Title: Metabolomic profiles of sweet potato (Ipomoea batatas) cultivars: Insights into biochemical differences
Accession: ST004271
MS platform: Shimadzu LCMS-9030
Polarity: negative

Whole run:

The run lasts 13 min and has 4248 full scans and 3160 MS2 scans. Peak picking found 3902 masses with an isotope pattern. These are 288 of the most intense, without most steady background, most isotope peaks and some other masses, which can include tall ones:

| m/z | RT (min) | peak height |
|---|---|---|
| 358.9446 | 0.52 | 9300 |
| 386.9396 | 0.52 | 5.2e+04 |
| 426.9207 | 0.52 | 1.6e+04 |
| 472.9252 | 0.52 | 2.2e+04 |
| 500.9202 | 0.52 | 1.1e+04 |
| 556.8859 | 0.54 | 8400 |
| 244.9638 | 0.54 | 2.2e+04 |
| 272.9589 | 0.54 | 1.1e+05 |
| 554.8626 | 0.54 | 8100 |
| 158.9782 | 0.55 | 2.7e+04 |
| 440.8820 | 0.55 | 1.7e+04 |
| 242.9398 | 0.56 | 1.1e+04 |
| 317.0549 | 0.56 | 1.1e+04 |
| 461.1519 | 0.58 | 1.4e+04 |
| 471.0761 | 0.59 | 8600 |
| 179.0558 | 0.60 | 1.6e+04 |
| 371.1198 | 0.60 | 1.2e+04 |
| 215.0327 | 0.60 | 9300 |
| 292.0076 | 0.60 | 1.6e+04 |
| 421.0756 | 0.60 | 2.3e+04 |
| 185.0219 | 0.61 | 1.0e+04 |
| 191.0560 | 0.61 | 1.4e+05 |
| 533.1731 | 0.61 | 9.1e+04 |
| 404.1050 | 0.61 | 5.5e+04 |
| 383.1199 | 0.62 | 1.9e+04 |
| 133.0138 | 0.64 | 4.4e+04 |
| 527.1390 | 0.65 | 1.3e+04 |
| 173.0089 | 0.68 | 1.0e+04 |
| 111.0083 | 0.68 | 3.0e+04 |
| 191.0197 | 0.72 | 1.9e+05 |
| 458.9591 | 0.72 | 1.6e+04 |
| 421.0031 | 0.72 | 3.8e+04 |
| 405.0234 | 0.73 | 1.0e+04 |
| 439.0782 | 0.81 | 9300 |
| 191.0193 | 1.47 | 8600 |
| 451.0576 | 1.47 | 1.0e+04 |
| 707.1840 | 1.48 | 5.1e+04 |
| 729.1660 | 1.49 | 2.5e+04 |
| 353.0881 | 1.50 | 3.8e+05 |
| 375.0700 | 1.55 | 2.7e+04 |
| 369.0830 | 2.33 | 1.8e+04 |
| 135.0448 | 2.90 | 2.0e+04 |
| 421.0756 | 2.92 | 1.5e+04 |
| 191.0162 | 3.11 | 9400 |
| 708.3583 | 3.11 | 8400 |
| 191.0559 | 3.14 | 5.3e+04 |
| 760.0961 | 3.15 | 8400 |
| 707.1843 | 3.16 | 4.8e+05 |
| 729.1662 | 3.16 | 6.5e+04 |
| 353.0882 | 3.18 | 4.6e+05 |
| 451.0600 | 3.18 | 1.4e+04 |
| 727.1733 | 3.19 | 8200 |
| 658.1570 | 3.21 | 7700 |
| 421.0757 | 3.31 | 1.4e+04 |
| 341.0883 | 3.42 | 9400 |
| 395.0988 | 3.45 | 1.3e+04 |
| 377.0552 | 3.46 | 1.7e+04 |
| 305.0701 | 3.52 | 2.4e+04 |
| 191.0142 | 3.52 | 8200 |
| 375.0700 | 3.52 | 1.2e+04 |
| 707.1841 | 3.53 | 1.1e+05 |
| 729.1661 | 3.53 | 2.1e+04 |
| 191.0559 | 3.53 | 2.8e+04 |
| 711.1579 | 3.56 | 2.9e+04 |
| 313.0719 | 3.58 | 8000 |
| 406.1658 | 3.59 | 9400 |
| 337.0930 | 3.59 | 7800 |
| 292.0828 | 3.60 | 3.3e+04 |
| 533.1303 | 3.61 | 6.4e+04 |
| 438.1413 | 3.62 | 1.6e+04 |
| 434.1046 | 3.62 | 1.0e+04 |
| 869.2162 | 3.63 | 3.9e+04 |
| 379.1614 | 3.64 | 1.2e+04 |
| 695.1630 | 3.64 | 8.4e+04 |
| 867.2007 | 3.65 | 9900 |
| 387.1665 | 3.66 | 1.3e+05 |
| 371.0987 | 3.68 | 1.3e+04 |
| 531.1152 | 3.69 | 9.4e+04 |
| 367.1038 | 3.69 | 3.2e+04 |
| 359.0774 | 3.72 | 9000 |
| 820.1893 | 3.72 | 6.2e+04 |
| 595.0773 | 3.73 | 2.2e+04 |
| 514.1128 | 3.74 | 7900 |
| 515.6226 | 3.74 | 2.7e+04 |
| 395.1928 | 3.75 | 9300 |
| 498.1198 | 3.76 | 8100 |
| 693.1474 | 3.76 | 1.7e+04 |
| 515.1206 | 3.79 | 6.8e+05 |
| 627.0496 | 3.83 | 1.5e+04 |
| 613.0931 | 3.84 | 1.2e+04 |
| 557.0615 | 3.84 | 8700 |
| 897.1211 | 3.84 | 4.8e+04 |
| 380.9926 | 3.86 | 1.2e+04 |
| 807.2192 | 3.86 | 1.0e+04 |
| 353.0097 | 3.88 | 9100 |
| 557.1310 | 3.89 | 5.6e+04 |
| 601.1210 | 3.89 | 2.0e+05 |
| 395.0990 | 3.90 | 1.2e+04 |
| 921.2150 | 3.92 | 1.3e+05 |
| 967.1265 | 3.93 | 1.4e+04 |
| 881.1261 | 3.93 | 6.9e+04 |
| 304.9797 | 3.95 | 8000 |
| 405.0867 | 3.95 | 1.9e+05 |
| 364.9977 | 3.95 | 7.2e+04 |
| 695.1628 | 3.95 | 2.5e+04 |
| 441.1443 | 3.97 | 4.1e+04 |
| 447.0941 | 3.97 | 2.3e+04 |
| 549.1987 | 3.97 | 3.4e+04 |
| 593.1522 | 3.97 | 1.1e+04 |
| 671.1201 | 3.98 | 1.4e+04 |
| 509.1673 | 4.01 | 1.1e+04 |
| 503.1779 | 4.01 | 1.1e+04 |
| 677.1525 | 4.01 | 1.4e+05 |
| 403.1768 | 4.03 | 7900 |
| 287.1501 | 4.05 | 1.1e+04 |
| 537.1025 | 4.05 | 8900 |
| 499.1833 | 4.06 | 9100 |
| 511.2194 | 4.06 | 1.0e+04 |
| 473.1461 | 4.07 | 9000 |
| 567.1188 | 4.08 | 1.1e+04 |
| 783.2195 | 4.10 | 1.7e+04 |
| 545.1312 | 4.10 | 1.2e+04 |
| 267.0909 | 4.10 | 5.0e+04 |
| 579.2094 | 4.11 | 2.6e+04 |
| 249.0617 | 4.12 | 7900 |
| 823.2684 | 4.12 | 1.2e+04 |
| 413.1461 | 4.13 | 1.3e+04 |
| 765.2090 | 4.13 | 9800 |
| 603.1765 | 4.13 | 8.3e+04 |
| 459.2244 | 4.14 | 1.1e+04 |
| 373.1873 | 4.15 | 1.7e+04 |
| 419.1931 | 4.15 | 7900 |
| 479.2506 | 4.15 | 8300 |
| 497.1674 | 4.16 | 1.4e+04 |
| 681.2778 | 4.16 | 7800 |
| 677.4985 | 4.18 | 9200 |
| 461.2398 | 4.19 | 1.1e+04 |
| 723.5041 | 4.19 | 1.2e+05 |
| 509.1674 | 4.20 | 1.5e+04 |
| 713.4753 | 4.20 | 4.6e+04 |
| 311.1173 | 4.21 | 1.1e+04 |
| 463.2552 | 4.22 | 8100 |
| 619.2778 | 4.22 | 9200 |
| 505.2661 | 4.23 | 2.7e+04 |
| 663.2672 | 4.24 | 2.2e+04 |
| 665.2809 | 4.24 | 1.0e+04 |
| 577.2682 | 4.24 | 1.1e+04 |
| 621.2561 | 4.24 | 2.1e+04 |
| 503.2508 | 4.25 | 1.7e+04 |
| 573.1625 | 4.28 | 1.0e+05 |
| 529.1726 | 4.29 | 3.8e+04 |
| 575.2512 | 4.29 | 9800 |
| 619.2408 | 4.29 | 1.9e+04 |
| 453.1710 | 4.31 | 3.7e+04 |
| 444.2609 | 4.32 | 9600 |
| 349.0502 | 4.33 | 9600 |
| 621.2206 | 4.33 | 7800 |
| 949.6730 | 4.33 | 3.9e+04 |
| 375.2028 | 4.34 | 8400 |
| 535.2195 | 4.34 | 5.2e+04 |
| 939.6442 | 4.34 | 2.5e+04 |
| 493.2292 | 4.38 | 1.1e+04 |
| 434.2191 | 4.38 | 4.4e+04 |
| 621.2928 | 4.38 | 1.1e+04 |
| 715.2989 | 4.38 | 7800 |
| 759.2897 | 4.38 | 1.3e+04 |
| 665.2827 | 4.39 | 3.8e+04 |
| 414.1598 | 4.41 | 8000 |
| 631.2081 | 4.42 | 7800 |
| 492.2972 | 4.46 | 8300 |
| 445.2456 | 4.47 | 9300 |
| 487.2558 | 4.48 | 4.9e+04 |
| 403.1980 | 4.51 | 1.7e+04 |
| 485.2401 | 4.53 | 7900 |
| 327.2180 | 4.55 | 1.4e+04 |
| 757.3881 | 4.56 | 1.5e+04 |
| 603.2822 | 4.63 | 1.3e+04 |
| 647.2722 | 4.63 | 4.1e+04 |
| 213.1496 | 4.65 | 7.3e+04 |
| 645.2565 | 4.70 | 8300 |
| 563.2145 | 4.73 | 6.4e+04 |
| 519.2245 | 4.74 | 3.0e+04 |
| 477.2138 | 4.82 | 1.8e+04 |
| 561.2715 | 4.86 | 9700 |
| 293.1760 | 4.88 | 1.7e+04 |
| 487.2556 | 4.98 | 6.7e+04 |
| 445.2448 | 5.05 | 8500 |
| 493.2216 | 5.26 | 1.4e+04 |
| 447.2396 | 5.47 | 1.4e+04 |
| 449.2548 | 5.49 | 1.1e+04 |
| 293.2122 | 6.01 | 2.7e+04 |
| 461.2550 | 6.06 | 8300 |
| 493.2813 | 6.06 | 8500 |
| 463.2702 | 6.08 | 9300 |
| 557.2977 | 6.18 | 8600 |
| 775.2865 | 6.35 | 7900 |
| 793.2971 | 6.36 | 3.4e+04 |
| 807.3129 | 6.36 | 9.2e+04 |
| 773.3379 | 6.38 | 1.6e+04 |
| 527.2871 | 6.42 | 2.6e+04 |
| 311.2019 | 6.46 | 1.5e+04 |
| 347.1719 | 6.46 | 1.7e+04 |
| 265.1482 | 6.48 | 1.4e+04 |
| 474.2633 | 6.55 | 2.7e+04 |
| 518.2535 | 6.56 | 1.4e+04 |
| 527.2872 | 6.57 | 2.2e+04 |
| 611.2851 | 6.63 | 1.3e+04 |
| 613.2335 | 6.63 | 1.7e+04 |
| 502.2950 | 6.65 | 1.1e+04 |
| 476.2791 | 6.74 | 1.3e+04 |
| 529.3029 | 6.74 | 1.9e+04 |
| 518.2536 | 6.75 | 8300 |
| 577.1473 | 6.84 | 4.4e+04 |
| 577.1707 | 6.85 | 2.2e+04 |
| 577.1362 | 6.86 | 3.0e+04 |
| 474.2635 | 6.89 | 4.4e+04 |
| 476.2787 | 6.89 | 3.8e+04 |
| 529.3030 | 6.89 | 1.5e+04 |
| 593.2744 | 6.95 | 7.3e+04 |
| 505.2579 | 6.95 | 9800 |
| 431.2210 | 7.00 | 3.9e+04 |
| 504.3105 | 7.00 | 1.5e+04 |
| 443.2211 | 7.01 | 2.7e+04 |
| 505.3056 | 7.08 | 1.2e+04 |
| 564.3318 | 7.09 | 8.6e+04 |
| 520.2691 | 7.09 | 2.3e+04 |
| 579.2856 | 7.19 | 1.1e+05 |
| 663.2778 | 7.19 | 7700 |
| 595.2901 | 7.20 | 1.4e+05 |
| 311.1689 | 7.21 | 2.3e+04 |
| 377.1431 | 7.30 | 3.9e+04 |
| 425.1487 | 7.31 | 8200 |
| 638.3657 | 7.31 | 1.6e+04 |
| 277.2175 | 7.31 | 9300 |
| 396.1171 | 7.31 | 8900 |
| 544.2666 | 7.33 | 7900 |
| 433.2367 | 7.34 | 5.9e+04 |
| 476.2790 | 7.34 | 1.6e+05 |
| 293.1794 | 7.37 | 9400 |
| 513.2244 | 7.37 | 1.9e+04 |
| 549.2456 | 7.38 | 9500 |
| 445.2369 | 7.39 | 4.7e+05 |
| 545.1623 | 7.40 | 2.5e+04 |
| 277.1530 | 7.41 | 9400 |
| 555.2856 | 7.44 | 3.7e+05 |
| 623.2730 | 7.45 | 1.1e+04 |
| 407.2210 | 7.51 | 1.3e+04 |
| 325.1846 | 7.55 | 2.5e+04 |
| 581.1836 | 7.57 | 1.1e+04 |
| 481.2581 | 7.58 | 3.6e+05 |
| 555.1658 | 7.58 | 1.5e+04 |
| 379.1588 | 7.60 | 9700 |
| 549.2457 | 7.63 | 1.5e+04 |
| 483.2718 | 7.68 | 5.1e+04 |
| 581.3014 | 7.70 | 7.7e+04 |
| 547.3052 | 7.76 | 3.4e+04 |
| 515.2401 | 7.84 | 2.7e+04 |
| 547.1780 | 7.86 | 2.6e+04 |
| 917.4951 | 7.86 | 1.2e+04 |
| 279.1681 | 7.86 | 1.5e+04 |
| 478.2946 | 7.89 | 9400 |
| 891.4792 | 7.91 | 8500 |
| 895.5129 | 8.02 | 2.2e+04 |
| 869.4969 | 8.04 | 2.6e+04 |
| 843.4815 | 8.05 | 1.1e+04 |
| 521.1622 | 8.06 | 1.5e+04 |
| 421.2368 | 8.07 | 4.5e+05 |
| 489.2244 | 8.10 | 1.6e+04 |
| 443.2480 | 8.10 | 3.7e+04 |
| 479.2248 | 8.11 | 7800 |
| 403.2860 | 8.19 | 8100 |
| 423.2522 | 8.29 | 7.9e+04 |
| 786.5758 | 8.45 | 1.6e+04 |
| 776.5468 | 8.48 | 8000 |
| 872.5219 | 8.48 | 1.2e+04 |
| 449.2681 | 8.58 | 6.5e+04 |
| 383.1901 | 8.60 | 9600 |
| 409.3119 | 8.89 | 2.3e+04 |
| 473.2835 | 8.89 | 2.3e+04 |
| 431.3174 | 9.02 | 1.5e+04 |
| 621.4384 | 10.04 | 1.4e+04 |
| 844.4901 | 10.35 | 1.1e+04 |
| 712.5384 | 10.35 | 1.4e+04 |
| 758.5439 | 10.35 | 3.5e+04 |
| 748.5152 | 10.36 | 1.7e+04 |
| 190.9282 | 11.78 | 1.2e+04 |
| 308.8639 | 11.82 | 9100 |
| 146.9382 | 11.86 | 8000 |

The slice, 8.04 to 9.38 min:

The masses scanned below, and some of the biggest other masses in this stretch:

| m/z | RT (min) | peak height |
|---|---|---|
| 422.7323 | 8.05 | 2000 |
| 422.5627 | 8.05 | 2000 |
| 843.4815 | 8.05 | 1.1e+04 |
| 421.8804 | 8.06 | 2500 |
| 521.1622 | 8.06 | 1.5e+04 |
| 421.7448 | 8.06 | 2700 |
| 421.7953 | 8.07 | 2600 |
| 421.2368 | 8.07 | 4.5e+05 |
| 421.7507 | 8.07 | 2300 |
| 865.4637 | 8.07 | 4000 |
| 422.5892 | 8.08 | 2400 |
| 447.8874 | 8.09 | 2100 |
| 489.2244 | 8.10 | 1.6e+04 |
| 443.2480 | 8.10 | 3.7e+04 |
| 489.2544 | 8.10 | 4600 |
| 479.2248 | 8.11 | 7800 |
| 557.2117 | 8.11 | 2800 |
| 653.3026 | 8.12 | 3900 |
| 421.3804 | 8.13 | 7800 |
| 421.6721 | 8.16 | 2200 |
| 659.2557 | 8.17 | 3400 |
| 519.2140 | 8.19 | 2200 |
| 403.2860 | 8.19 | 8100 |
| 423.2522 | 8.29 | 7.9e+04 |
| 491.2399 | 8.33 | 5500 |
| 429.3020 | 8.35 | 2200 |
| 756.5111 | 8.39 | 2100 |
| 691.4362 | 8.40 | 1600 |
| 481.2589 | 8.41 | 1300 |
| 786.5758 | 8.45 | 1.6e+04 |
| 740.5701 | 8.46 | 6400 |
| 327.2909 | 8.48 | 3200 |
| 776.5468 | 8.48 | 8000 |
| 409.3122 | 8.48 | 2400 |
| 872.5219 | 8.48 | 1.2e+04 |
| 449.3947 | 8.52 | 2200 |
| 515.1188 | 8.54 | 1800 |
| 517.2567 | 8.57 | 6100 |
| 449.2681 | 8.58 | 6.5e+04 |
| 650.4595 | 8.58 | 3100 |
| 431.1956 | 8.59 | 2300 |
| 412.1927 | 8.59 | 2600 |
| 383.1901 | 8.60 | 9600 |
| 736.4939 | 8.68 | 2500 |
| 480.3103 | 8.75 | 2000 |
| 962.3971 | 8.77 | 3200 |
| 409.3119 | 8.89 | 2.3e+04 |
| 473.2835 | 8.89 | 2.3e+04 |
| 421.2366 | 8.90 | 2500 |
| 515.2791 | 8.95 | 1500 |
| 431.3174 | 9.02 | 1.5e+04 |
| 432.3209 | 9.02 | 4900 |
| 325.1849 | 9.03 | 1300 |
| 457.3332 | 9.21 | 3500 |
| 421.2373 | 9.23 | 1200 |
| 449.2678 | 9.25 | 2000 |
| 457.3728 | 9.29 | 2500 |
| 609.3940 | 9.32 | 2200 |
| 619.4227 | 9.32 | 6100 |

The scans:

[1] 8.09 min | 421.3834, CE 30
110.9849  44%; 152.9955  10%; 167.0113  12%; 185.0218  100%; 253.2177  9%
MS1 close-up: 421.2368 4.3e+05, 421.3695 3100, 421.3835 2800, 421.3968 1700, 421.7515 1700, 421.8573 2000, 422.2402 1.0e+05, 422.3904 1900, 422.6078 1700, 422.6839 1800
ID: Reads as multiply charged ion. Another ion of the same compound would help confirm this. The spectrum may be mixed.

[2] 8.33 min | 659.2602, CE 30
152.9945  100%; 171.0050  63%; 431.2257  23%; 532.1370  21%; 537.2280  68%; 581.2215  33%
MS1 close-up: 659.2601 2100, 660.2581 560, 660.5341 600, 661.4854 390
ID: Formula C29H37FN8O9 ([M-H]-), rings plus double bonds: 15. No structure assigned.

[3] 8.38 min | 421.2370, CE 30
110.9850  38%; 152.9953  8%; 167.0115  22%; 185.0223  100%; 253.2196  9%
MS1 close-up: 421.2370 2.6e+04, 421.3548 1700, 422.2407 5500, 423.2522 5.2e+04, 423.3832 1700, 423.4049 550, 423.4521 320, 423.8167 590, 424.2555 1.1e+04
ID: Ion C20H38O7P-, likely [M-H]- of C20H39O7P; structure open.
Possible structures for C20H39O7P [M-H]- (probability): CCCCCCC=CCCCCCCCC(=O)OCC(O)COP(=O)(O)OC (in silico) (0.17); none of these (0.83)
Fragment ions: 185.0223: C4H10O6P-; 167.0115: C4H8O5P-; 152.9953: C3H6O5P-; 110.9850: CH4O4P-

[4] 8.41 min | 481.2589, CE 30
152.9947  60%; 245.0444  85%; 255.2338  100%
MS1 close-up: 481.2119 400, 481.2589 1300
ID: Best ion formula, uncertain: C22H42O9P-. A better scan would help confirm this.

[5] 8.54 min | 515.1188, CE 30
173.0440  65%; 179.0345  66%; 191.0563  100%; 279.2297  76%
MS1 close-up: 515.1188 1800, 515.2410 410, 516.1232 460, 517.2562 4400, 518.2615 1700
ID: Isochlorogenic acid A, O=C(C=Cc1ccc(O)c(O)c1)OC1CC(O)(C(=O)O)CC(OC(=O)C=Cc2ccc(O)c(O)c2)C1O or a close isomer (C25H24O12, [M-H]-).
Possible structures for C25H24O12 [M-H]- (probability): Isochlorogenic acid A, O=C(C=Cc1ccc(O)c(O)c1)OC1CC(O)(C(=O)O)CC(OC(=O)C=Cc2ccc(O)c(O)c2)C1O (0.16); Cynarin, O=C(C=Cc1ccc(O)c(O)c1)OC1CC(OC(=O)C=Cc2ccc(O)c(O)c2)(C(=O)O)CC(O)C1O (0.16); 3,4-di-O-caffeoylquinic acid, O=C(C=Cc1ccc(O)c(O)c1)OC1CC(O)(C(=O)O)CC(O)C1OC(=O)C=Cc1ccc(O)c(O)c1 (0.13); O=C(C=Cc1ccc(O)c(O)c1)OC1CC(OC(=O)C=Cc2ccc(O)c(O)c2)C(O)C(O)(C(=O)O)C1 (0.06); 1,4-Dicaffeoylquinic acid, O=C(C=Cc1ccc(O)c(O)c1)OC1C(O)CC(OC(=O)C=Cc2ccc(O)c(O)c2)(C(=O)O)CC1O (0.05); none of these (0.44)
Fragment ions: 191.0563: C7H11O6-; 179.0345: C9H7O4-

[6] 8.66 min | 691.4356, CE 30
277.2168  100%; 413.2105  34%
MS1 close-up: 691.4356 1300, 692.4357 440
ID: Composition C39H64O8P-; not identified further.
Fragment ions: 413.2105: C21H34O6P-; 277.2168: C18H29O2-

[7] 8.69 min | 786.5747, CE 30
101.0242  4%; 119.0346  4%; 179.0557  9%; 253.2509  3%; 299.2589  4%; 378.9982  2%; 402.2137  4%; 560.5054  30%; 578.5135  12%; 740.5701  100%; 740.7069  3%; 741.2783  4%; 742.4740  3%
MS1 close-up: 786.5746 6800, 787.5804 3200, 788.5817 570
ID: Composition C43H80NO11-; not identified further. Class: Sphingolipids.
Fragment ions: 740.5701: C42H78NO9-; 578.5135: C36H68NO4-; 560.5054: C36H66NO3-; 179.0557: C6H11O6-; 101.0242: C4H5O3-

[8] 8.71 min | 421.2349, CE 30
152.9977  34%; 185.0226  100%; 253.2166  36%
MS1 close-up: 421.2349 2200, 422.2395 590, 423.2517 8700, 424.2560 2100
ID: Ion C20H38O7P-, likely [M-H]- of C20H39O7P; structure open. A better scan would help confirm this.
Possible structures for C20H39O7P [M-H]- (probability): CCCCCCC=CCCCCCCCC(=O)OCC(O)COP(=O)(O)OC (in silico) (0.14); none of these (0.86)
Fragment ions: 253.2166: C16H29O2-; 185.0226: C4H10O6P-

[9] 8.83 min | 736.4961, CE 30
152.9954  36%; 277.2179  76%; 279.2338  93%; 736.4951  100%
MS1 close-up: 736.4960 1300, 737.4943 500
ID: Ion C41H71NO8P-, likely [M-H]- of C41H72NO8P; structure open.
Fragment ions: 736.4951: C41H71NO8P- precursor; 279.2338: C18H31O2-; 277.2179: C18H29O2-; 152.9954: C3H6O5P-

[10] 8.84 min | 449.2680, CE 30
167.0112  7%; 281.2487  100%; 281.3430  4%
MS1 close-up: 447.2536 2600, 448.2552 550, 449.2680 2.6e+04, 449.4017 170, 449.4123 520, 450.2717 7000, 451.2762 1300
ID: Ion C22H42O7P-, likely [M-H]- of C22H43O7P; structure open. Class: Glycerophospholipids.
Possible structures for C22H43O7P [M-H]- (probability): CCCCCCCCC=CCCCCCCCC(=O)OCC(O)COP(=O)(O)OC (0.47); CCCCCCCCC=CCCCCCCCC(=O)OC(CO)COP(=O)(O)OC (0.17); (2-methoxy-3-phosphonooxypropyl) (Z)-octadec-9-enoate, CCCCCCCCC=CCCCCCCCC(=O)OCC(COP(=O)(O)O)OC (0.04); none of these (0.32)
Fragment ions: 281.2487: C18H33O2-; 167.0112: C4H8O5P-

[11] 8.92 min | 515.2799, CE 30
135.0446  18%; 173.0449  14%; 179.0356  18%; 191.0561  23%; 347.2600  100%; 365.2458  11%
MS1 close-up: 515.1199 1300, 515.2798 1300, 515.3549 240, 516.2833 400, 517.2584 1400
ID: Formula candidates: C26H44O8P- 0.56; C25H43N2O7S- 0.19. The first would be C26H45O8P as [M-H]-. Under C26H44O8P-: assigned product ions: 365.2458 C18H38O5P-, 347.2600 C22H35O3-, 179.0356 C9H7O4-, 173.0449 C7H9O5-, 135.0446 C8H7O2-. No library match. The spectrum may be mixed.

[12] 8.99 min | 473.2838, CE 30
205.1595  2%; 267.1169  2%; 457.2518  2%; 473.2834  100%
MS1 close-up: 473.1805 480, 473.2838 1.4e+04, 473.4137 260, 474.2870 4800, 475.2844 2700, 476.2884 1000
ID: Composition C28H42O4P-; not identified further.
Fragment ions: 473.2834: C28H42O4P- precursor; 457.2518: C27H38O4P-; 205.1595: C14H21O-

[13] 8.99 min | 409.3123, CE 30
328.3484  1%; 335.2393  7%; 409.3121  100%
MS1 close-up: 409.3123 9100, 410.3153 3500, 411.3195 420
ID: Composition C28H41O2-; not identified further. A better scan would help confirm this.

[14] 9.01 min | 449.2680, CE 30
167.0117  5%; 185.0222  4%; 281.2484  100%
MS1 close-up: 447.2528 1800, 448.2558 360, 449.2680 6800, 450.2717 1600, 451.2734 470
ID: Ion C22H42O7P-, likely [M-H]- of C22H43O7P; structure open.
Possible structures for C22H43O7P [M-H]- (probability): CCCCCCCCC=CCCCCCCCC(=O)OCC(O)COP(=O)(O)OC (0.47); CCCCCCCCC=CCCCCCCCC(=O)OC(CO)COP(=O)(O)OC (0.17); (2-methoxy-3-phosphonooxypropyl) (Z)-octadec-9-enoate, CCCCCCCCC=CCCCCCCCC(=O)OCC(COP(=O)(O)O)OC (0.04); none of these (0.32)
Fragment ions: 281.2484: C18H33O2-; 167.0117: C4H8O5P-

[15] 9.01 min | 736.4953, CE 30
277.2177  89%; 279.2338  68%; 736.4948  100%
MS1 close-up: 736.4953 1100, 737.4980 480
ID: Ion C41H71NO8P-, likely [M-H]- of C41H72NO8P; structure open.
Fragment ions: 736.4948: C41H71NO8P- precursor; 279.2338: C18H31O2-; 277.2177: C18H29O2-

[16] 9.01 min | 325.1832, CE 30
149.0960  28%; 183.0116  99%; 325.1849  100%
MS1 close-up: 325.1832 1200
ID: Tentatively Dodecylbenzenesulfonic acid, CCCCCCCCCCCCc1ccc(S(=O)(=O)O)cc1 or a related isomer (C18H30O3S, [M-H]-). Class: Benzene and substituted derivatives. A better scan would help confirm this.
Possible structures for C18H30O3S [M-H]- (probability): Dodecylbenzenesulfonic acid, CCCCCCCCCCCCc1ccc(S(=O)(=O)O)cc1 (0.39); 4-dodecan-3-ylbenzenesulfonic acid, CCCCCCCCCC(CC)c1ccc(S(=O)(=O)O)cc1 (0.07); 2-dodecylbenzenesulfonic acid, CCCCCCCCCCCCc1ccccc1S(=O)(=O)O (0.05); 4-(4,6,8-trimethylnonan-2-yl)benzenesulfonic acid, CC(C)CC(C)CC(C)CC(C)c1ccc(S(=O)(=O)O)cc1 (0.05); none of these (0.44)
Fragment ions: 325.1849: C18H29O3S- precursor; 183.0116: C8H7O3S-; 149.0960: C10H13O-

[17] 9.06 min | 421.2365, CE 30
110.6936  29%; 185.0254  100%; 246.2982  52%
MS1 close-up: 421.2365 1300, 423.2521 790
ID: Composition C20H38O7P-; not identified further. A better scan would help confirm this.

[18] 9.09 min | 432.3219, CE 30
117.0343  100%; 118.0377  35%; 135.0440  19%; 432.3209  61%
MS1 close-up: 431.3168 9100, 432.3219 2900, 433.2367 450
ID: Ion C27H43O4-, likely [M-H]- of C27H44O4; structure open. The selected precursor is its M+1 isotope peak.

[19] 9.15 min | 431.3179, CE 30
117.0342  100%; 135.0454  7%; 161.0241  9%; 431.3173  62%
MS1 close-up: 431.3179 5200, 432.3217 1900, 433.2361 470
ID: Ion C27H43O4-, likely [M-H]- of C27H44O4; structure open.
Fragment ions: 431.3173: C27H43O4- precursor; 161.0241: C9H5O3-; 135.0454: C8H7O2-; 117.0342: C8H5O-

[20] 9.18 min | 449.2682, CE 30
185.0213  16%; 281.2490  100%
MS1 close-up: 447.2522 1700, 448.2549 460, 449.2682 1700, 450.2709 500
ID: Ion C22H42O7P-, likely [M-H]- of C22H43O7P; structure open.
Possible structures for C22H43O7P [M-H]- (probability): CCCCCCCCC=CCCCCCCCC(=O)OCC(O)COP(=O)(O)OC (0.47); CCCCCCCCC=CCCCCCCCC(=O)OC(CO)COP(=O)(O)OC (0.17); (2-methoxy-3-phosphonooxypropyl) (Z)-octadec-9-enoate, CCCCCCCCC=CCCCCCCCC(=O)OCC(COP(=O)(O)O)OC (0.04); none of these (0.32)
Fragment ions: 281.2490: C18H33O2-; 185.0213: C4H10O6P-

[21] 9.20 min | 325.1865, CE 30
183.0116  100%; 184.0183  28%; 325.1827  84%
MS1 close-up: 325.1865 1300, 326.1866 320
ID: Ion C18H29O3S-, likely [M-H]- of C18H30O3S; structure open.
Possible structures for C18H30O3S [M-H]- (probability): 4-dodecan-2-ylbenzenesulfonic acid, CCCCCCCCCCC(C)c1ccc(S(=O)(=O)O)cc1 (0.18); 4-dodecan-3-ylbenzenesulfonic acid, CCCCCCCCCC(CC)c1ccc(S(=O)(=O)O)cc1 (0.12); 4-dodecan-4-ylbenzenesulfonic acid, CCCCCCCCC(CCC)c1ccc(S(=O)(=O)O)cc1 (0.05); 4-dodecan-5-ylbenzenesulfonic acid, CCCCCCCC(CCCC)c1ccc(S(=O)(=O)O)cc1 (0.03); none of these (0.62)
Fragment ions: 325.1827: C18H29O3S- precursor; 183.0116: C8H7O3S-

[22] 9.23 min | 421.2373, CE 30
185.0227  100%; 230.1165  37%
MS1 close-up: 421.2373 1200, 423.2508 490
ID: Ion C20H38O7P-, likely [M-H]- of C20H39O7P; structure open. A better scan would help confirm this.
Possible structures for C20H39O7P [M-H]- (probability): CCCCCCC=CCCCCCCCC(=O)OCC(O)COP(=O)(O)OC (in silico) (0.14); none of these (0.86)
Fragment ions: 185.0227: C4H10O6P-

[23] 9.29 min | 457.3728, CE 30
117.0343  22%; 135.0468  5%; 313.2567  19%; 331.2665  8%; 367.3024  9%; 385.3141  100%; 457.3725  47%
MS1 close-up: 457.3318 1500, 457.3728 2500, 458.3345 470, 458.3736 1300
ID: Formula candidates: C27H53O3S- 0.46. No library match.

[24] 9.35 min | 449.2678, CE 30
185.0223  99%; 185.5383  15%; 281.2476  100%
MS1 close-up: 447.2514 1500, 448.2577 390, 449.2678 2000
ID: Ion C22H42O7P-, likely [M-H]- of C22H43O7P; structure open. A better scan would help confirm this.
Possible structures for C22H43O7P [M-H]- (probability): CCCCCCCCC=CCCCCCCCC(=O)OCC(O)COP(=O)(O)OC (0.43); CCCCCCCCC=CCCCCCCCC(=O)OC(CO)COP(=O)(O)OC (0.15); (2-methoxy-3-phosphonooxypropyl) (Z)-octadec-9-enoate, CCCCCCCCC=CCCCCCCCC(=O)OCC(COP(=O)(O)O)OC (0.04); none of these (0.38)
Fragment ions: 281.2476: C18H33O2-; 185.0223: C4H10O6P-

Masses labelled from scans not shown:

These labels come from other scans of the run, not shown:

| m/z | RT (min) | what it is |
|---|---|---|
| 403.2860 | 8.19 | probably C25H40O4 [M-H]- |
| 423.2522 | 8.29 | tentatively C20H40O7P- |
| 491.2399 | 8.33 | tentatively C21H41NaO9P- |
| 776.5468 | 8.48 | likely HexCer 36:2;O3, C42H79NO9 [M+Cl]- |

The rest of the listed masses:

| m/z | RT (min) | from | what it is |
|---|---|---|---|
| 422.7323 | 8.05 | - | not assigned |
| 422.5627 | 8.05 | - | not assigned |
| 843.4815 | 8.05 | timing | probably [2M-H]- of the molecule that gives 421.2368 (C20H39O7P) |
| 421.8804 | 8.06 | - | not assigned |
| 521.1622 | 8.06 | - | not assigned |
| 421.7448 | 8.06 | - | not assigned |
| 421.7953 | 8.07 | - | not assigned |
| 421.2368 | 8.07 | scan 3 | probably C20H39O7P [M-H]- |
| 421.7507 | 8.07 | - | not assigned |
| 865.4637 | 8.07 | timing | probably [2M+Na-2H]- of the molecule that gives 421.2368 (C20H39O7P) |
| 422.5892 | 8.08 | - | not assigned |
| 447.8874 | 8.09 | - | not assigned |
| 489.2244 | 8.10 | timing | probably [M-H+HCOONa]- of the molecule that gives 421.2368 (C20H39O7P) |
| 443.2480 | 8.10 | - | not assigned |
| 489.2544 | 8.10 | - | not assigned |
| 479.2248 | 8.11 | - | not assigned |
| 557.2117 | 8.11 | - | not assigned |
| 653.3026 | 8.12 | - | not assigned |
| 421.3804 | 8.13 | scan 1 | probably a multiply charged ion |
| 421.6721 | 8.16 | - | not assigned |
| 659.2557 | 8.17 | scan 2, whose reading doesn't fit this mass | not assigned |
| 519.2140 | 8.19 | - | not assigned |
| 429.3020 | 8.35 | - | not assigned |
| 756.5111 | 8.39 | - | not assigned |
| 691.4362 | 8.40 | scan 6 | C39H64O8P- |
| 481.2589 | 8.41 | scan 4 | tentatively C22H42O9P- |
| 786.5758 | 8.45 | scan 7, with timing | probably [M+HCOO]- of the molecule that gives 776.5468 (likely HexCer 36:2;O3) |
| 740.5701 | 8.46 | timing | probably [M-H]- of the molecule that gives 776.5468 (likely HexCer 36:2;O3) |
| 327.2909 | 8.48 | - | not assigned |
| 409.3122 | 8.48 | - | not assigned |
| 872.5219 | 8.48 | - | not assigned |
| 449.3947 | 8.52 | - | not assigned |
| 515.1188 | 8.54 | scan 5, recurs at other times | Isochlorogenic acid A or an isomer, C25H24O12 [M-H]- (perhaps background, or a peak's tail) |
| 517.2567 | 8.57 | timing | probably [M-H+HCOONa]- of the molecule that gives 449.2681 (C22H43O7P) |
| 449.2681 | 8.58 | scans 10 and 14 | probably C22H43O7P [M-H]- |
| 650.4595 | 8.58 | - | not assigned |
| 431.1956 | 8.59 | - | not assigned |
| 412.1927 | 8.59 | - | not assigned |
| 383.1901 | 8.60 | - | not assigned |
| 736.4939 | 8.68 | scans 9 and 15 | probably C41H72NO8P [M-H]- |
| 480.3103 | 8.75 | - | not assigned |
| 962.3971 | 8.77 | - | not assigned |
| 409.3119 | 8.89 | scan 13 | probably C28H41O2- |
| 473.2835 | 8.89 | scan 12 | C28H42O4P- |
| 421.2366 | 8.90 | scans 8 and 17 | probably C20H39O7P [M-H]- |
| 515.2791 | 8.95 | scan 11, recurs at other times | not assigned (perhaps background, or a peak's tail) |
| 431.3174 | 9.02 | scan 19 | probably C27H44O4 [M-H]- |
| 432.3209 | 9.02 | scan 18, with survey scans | probably an isotope peak of 431.3174 |
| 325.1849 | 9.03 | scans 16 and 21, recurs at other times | tentatively Dodecylbenzenesulfonic acid or an isomer, C18H30O3S [M-H]-, usually a lab contaminant (perhaps background, or a peak's tail) |
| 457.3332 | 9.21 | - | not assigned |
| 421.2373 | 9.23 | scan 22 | probably C20H39O7P [M-H]- |
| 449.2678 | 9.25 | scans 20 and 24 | probably C22H43O7P [M-H]- |
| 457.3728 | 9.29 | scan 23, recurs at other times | not assigned (perhaps background, or a peak's tail) |
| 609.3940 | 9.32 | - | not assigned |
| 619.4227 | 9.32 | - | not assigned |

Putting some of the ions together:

- At 8.07 min, 4 masses probably come from one molecule, C20H39O7P: 421.2368 [M-H]-, 489.2244 [M-H+HCOONa]-, 843.4815 [2M-H]- and 865.4637 [2M+Na-2H]-.
- At 8.48 min, 3 masses probably come from one molecule, likely HexCer 36:2;O3 (C42H79NO9): 776.5468 [M+Cl]-, 740.5701 [M-H]- and 786.5758 [M+HCOO]-.
- At 8.58 min, 2 masses probably come from one molecule, C22H43O7P: 449.2681 [M-H]- and 517.2567 [M-H+HCOONa]-.